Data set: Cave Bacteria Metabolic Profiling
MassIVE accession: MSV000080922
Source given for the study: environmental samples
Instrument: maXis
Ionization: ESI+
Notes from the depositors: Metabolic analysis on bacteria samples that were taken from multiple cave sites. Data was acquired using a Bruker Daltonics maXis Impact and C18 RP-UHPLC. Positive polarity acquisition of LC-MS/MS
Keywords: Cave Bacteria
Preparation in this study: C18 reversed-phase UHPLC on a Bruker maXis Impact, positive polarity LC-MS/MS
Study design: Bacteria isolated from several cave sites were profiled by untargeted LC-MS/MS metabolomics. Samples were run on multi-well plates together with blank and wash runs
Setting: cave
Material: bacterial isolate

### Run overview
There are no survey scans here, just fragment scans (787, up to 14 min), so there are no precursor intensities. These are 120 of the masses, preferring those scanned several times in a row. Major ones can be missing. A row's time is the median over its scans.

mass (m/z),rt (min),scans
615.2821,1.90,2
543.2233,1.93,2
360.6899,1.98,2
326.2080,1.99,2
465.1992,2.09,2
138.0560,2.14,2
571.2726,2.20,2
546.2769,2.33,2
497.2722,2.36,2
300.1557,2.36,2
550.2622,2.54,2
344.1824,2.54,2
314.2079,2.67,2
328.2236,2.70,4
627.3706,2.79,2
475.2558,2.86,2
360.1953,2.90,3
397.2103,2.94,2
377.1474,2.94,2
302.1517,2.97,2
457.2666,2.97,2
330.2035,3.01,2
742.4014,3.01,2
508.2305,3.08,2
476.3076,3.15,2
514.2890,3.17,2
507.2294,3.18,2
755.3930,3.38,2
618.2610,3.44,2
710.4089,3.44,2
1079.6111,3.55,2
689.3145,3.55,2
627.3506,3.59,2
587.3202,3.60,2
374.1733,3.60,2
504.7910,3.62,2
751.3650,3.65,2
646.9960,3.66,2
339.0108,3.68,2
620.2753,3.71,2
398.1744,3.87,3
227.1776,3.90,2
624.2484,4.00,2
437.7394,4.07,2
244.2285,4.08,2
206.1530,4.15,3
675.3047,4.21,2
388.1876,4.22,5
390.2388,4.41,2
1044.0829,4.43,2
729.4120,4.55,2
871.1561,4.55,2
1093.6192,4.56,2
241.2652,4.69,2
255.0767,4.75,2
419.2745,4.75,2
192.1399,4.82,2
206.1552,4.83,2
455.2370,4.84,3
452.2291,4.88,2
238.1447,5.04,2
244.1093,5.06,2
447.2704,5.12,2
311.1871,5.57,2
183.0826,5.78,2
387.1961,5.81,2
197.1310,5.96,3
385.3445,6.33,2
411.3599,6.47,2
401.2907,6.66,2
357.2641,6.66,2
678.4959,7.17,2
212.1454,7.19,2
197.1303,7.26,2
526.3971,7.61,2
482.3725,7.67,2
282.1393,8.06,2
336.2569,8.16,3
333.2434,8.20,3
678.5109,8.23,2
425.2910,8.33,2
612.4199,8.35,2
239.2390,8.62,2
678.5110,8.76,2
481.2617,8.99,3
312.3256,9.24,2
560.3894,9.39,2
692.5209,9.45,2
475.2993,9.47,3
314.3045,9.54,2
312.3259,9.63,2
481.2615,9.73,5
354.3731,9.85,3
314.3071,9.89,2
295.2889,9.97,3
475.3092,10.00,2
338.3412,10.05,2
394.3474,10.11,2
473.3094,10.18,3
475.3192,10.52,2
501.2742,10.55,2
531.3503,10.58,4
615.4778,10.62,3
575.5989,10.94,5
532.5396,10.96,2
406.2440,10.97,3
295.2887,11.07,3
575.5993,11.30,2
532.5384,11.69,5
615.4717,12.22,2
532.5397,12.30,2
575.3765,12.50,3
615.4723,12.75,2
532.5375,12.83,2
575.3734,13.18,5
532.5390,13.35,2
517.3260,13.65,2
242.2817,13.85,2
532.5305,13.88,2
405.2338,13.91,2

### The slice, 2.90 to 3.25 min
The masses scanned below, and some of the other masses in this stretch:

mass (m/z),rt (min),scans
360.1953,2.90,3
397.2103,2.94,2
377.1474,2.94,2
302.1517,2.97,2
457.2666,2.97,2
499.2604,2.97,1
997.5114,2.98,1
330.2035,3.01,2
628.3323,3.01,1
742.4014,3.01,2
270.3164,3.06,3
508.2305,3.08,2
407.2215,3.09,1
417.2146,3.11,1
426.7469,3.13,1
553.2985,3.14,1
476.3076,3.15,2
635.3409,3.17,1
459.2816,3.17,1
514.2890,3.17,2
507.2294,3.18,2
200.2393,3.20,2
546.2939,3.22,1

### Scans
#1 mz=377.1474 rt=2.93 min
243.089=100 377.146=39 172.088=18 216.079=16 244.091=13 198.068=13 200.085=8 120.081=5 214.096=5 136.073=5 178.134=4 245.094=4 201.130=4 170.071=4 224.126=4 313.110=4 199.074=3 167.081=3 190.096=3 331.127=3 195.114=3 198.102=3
[M+H]+ of C17H20N4O6, probably Riboflavin, Cc1cc2nc3c(=O)[nH]c(=O)nc-3n(CC(O)C(O)C(O)CO)c2cc1C. Class: Pteridines and derivatives.
Chance of each structure for C17H20N4O6 [M+H]+:
Riboflavin, Cc1cc2nc3c(=O)[nH]c(=O)nc-3n(CC(O)C(O)C(O)CO)c2cc1C, p=0.90
other, p=0.10
Peak formulas, by exact mass:
120.081 C8H10N+
136.073 C3H10N3O3+
170.071 C10H8N3+
172.088 C10H10N3+
178.134 C10H16N3+
377.146 precursor

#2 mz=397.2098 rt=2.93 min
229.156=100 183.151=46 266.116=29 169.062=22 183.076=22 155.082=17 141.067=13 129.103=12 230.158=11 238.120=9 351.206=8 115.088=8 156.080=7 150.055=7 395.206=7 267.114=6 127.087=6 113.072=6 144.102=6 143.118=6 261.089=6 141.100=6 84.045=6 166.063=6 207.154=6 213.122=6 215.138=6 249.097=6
Likely formula C18H28N4O6 ([M+H]+, ion C18H29N4O6+). Class: Polypeptides.
Chance of each structure for C18H28N4O6 [M+H]+:
CCC(C)C(NC(=O)C1CCCN1C(=O)CNC(=O)C1CCC(=O)N1)C(=O)O (in silico), p=0.12
CC(C)CC(NC(=O)C1CCCN1C(=O)CNC(=O)C1CCC(=O)N1)C(=O)O (in silico), p=0.06
other, p=0.82
Peak formulas, by exact mass:
84.045 C4H6NO+
113.072 C5H9N2O+
115.088 C5H11N2O+
127.087 C6H11N2O+
129.103 C6H13N2O+
141.067 C6H9N2O2+
143.118 C7H15N2O+
144.102 C7H14NO2+
150.055 C8H8NO2+
155.082 C7H11N2O2+
156.080 C11H10N+
169.062 C7H9N2O3+
183.076 C8H11N2O3+
183.151 C10H19N2O+
215.138 C10H19N2O3+
229.156 C11H21N2O3+
249.097 C11H13N4O3+
267.114 C16H15N2O2+
351.206 C17H27N4O4+ (CH2O2 lost)

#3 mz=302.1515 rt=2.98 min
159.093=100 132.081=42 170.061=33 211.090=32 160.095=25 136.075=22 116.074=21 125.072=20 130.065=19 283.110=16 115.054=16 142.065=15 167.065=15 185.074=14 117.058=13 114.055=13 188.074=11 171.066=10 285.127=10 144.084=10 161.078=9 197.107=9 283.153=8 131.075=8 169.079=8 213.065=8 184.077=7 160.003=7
Tentatively trp-pro, NC(Cc1c[nH]c2ccccc12)C(=O)N1CCCC1C(=O)O or a related isomer (C16H19N3O3, [M+H]+). Class: Carboxylic acids and derivatives.
Peak formulas, by exact mass:
114.055 C5H8NO2+
115.054 C9H7+
125.072 C6H9N2O+
130.065 C9H8N+
132.081 C9H10N+
136.075 C8H10NO+
142.065 C10H8N+
159.093 C10H11N2+
170.061 C11H8NO+
184.077 C12H10NO+
197.107 C13H13N2+
213.065 C12H9N2O2+ (C4H11NO lost)

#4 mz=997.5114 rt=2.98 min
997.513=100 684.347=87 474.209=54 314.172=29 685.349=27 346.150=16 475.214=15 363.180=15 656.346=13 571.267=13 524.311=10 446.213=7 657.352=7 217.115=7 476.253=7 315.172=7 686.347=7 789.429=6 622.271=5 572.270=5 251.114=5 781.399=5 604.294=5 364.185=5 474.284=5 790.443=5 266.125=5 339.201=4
Likely formula C46H68N12O13 ([M+H]+, ion C46H69N12O13+).
Chance of each structure for C46H68N12O13 [M+H]+:
CC(C)CC(NC(=O)C1CCCN1C(=O)C(CCC(N)=O)NC(=O)C(Cc1cnc[nH]1)NC(=O)C1CCCN1C(=O)C1CCC(=O)N1)C(=O)N1CCCC1C(=O)N1CCCC1C(=O)NC(C(=O)O)C(C)O (in silico), p=0.08
CCC(C)C(NC(=O)C1CCCN1C(=O)C(CCC(N)=O)NC(=O)C(Cc1cnc[nH]1)NC(=O)C1CCCN1C(=O)C1CCC(=O)N1)C(=O)N1CCCC1C(=O)N1CCCC1C(=O)NC(C(=O)O)C(C)O (in silico), p=0.03
other, p=0.89

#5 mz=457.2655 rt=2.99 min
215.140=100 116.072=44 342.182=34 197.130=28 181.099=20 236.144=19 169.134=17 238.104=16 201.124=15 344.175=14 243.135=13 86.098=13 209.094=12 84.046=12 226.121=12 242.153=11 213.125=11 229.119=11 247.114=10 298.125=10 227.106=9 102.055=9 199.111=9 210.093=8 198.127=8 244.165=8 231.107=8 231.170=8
Likely formula C21H36N4O7 ([M+H]+, ion C21H37N4O7+). A better scan would help confirm this.
Peak formulas, by exact mass:
84.046 C4H6NO+
86.098 C5H12N+
102.055 C4H8NO2+
116.072 C5H10NO2+
169.134 C9H17N2O+
197.130 C10H17N2O2+
198.127 C14H16N+
199.111 C14H15O+
201.124 C9H17N2O3+
209.094 C10H13N2O3+
210.093 C14H12NO+
215.140 C10H19N2O3+
227.106 C15H15O2+
229.119 C10H17N2O4+
231.107 C8H15N4O4+
231.170 C11H23N2O3+
236.144 C17H18N+
238.104 C7H16N3O6+
242.153 C16H20NO+
243.135 C11H19N2O4+
244.165 C11H22N3O3+
247.114 C18H15O+
342.182 C19H24N3O3+

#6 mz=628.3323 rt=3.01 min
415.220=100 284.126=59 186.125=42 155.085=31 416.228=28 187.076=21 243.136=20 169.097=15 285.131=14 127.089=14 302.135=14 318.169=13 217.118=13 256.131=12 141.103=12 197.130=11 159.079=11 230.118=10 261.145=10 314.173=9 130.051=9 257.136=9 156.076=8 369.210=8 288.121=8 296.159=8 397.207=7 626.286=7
Likely formula C27H45N7O10 ([M+H]+, ion C27H46N7O10+).
Chance of each structure for C27H45N7O10 [M+H]+:
CCC(C)C(NC(=O)C(CCC(=O)O)NC(=O)CNC(=O)C1CCCN1C(=O)C(NC(=O)C(N)CC(N)=O)C(C)C)C(=O)O (in silico), p=0.08
CC(C)CC(NC(=O)C(CCC(=O)O)NC(=O)CNC(=O)C1CCCN1C(=O)C(NC(=O)C(N)CC(N)=O)C(C)C)C(=O)O (in silico), p=0.03
other, p=0.89
Peak formulas, by exact mass:
130.051 C5H8NO3+
141.103 C7H13N2O+
155.085 C12H11+
156.076 C6H10N3O2+
169.097 C8H13N2O2+
187.076 C12H11O2+
197.130 C10H17N2O2+
230.118 C14H16NO2+

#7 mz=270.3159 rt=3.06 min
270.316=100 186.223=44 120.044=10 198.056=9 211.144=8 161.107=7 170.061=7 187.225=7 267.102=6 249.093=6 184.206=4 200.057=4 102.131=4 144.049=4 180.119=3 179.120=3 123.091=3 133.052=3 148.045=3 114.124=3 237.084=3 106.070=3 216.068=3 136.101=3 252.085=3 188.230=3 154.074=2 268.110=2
Ion formula probably C18H40N+.

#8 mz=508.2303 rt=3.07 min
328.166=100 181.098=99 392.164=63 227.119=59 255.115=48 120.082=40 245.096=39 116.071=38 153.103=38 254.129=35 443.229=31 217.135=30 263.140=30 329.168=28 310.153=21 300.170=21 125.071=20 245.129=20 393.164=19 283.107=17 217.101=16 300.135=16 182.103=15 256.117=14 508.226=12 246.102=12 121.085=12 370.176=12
Likely formula C24H34N4O6S ([M+H]+, ion C24H35N4O6S+). Class: Polypeptides. What was isolated is the M+1 isotope of that ion.

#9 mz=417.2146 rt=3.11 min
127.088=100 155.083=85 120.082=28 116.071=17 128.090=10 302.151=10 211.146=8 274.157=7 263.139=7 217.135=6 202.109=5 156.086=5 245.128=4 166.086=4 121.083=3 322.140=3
Likely formula C21H28N4O5 ([M+H]+, ion C21H29N4O5+). Class: Polypeptides.
Chance of each structure for C21H28N4O5 [M+H]+:
NC(Cc1ccccc1)C(=O)N1CCCC1C(=O)NCC(=O)N1CCCC1C(=O)O, p=0.34
NCC(=O)N1CCCC1C(=O)NC(Cc1ccccc1)C(=O)N1CCCC1C(=O)O (in silico), p=0.12
other, p=0.54
Peak formulas, by exact mass:
116.071 C5H10NO2+
120.082 C8H10N+
127.088 C6H11N2O+
155.083 C7H11N2O2+
202.109 C9H16NO4+
217.135 C13H17N2O+
263.139 C14H19N2O3+
302.151 C16H20N3O3+

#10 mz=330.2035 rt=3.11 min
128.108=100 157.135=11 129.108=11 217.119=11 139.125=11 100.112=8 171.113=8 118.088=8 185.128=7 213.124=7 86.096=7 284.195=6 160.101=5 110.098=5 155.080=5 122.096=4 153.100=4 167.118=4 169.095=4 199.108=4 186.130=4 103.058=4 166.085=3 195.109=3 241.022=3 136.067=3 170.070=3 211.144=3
Likely formula C15H27N3O5 ([M+H]+, ion C15H28N3O5+).
Peak formulas, by exact mass:
86.096 C5H12N+
100.112 C6H14N+
110.098 C7H12N+
128.108 C7H14NO+
155.080 C7H11N2O2+
157.135 C8H17N2O+
171.113 C8H15N2O2+
185.128 C9H17N2O2+
213.124 C10H17N2O3+
217.119 C9H17N2O4+
284.195 C14H26N3O3+ (CH2O2 lost)

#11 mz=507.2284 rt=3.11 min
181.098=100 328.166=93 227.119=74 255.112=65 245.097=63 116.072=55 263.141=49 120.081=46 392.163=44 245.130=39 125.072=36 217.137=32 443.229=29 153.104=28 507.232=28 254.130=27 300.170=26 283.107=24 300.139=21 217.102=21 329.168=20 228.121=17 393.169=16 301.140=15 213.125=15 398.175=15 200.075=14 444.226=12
Likely formula C24H34N4O6S ([M+H]+, ion C24H35N4O6S+). Class: Polypeptides.
Chance of each structure for C24H34N4O6S [M+H]+:
CS(=O)CCC(N)C(=O)N1CCCC1C(=O)NC(Cc1ccccc1)C(=O)N1CCCC1C(=O)O (in silico), p=0.11
other, p=0.89
Peak formulas, by exact mass:
116.072 C5H10NO2+
120.081 C8H10N+
125.072 C6H9N2O+
153.104 C8H13N2O+
181.098 C9H13N2O2+
200.075 C9H14NO2S+
217.137 C10H21N2OS+
300.170 C17H22N3O2+
507.232 precursor

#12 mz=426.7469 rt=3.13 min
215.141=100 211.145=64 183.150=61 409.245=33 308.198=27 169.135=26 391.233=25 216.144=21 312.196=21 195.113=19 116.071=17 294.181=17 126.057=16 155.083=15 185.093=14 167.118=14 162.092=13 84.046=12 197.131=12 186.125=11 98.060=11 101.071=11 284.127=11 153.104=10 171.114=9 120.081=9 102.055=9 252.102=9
Low-mass fragments fit 153.104 C8H13N2O+, 116.071 C5H10NO2+, 102.055 C4H8NO2+, 101.071 C4H9N2O+, 84.046 C4H6NO+.

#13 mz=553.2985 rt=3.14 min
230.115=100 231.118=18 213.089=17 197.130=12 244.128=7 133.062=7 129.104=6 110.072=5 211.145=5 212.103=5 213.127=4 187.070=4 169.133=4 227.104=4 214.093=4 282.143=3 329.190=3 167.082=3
Likely formula C25H40N6O8 ([M+H]+, ion C25H41N6O8+).
Chance of each structure for C25H40N6O8 [M+H]+:
CCC(C)C(NC(=O)C1CCC(=O)N1)C(=O)NC(C(=O)N1CCCC1C(=O)NC(CC(N)=O)C(=O)O)C(C)C (in silico), p=0.10
other, p=0.90
Peak formulas, by exact mass:
110.072 C5H8N3+
129.104 C6H13N2O+
133.062 C4H9N2O3+
169.133 C9H17N2O+
187.070 C7H11N2O4+
211.145 C11H19N2O2+
212.103 C9H14N3O3+
213.127 C15H17O+
230.115 C9H16N3O4+

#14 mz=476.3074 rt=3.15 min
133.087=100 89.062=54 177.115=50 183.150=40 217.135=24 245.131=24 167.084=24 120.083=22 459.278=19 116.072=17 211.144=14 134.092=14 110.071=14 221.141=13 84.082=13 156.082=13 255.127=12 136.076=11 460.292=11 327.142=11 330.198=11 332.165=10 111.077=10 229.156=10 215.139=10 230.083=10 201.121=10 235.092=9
Ion formula probably C20H46NO11+.
Peak formulas, by exact mass:
89.062 C4H9O2+
133.087 C6H13O3+
156.082 C11H10N+
167.084 C13H11+
245.131 C19H17+
459.278 C20H43O11+ (NH3 lost)

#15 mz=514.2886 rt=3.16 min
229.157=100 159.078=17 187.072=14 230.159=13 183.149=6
The ion is C23H40N5O8+.
Peak formulas, by exact mass:
183.149 C10H19N2O+
187.072 C7H11N2O4+

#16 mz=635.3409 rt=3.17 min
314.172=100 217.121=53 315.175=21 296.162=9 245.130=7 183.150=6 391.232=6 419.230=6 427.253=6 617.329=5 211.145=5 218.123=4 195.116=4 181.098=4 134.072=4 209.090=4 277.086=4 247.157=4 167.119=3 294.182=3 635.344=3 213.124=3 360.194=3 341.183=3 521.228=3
Likely formula C30H46N6O9 ([M+H]+, ion C30H47N6O9+).
Chance of each structure for C30H46N6O9 [M+H]+:
CC(C)CC(NC(=O)C1CCCN1C(=O)C1CCC(=O)N1)C(=O)N1CCCC1C(=O)N1CCCC1C(=O)NC(C(=O)O)C(C)O (in silico), p=0.13
CCC(C)C(NC(=O)C1CCCN1C(=O)C1CCC(=O)N1)C(=O)N1CCCC1C(=O)N1CCCC1C(=O)NC(C(=O)O)C(C)O (in silico), p=0.03
other, p=0.84
Peak formulas, by exact mass:
183.150 C10H19N2O+
195.116 C15H15+
211.145 C11H19N2O2+
617.329 C30H45N6O8+ (H2O lost)
635.344 precursor

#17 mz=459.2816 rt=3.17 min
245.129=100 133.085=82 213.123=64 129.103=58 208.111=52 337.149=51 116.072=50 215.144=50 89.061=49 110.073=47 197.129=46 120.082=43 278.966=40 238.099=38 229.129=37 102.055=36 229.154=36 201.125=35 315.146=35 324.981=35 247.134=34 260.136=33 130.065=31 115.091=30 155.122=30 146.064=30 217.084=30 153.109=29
Low-mass fragments fit 116.072 C5H10NO2+, 102.055 C4H8NO2+, 89.061 C4H9O2+. Commonly read as 89.061 (polyethylene glycol unit), though other structures fit.

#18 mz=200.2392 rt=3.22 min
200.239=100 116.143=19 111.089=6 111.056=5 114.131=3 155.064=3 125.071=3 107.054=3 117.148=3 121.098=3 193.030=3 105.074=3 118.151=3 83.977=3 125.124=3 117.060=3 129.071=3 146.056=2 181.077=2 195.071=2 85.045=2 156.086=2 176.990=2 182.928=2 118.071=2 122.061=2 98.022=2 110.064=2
Ion formula probably C13H30N+. A better scan would help confirm this.

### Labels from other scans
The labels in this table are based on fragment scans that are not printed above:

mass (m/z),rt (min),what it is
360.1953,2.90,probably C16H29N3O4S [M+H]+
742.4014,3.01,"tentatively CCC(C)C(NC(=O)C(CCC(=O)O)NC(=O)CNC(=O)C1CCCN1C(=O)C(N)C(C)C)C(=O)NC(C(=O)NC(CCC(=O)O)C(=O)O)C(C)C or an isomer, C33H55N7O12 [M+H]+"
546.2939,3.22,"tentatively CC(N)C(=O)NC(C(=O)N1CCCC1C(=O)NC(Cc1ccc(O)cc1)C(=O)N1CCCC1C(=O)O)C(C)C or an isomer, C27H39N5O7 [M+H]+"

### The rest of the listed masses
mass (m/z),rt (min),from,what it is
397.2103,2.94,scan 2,probably C18H28N4O6 [M+H]+
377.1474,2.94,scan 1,"likely Riboflavin, C17H20N4O6 [M+H]+"
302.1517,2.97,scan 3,"tentatively trp-pro or an isomer, C16H19N3O3 [M+H]+"
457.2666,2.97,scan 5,probably C21H36N4O7 [M+H]+
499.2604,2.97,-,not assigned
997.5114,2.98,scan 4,probably C46H68N12O13 [M+H]+
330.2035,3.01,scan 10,probably C15H27N3O5 [M+H]+
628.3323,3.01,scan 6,probably C27H45N7O10 [M+H]+
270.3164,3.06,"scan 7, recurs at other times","tentatively C18H40N+ (perhaps background, or a peak's tail)"
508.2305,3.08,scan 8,perhaps an isotope peak of C24H35N4O6S+
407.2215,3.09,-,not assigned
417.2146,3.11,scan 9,probably C21H28N4O5 [M+H]+
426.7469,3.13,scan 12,not assigned
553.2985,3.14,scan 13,probably C25H40N6O8 [M+H]+
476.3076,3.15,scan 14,tentatively C20H46NO11+
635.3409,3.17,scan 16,probably C30H46N6O9 [M+H]+
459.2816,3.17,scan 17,not assigned
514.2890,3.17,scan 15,C23H40N5O8+
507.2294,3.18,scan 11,probably C24H34N4O6S [M+H]+
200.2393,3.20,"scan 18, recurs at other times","tentatively C13H30N+ (perhaps background, or a peak's tail)"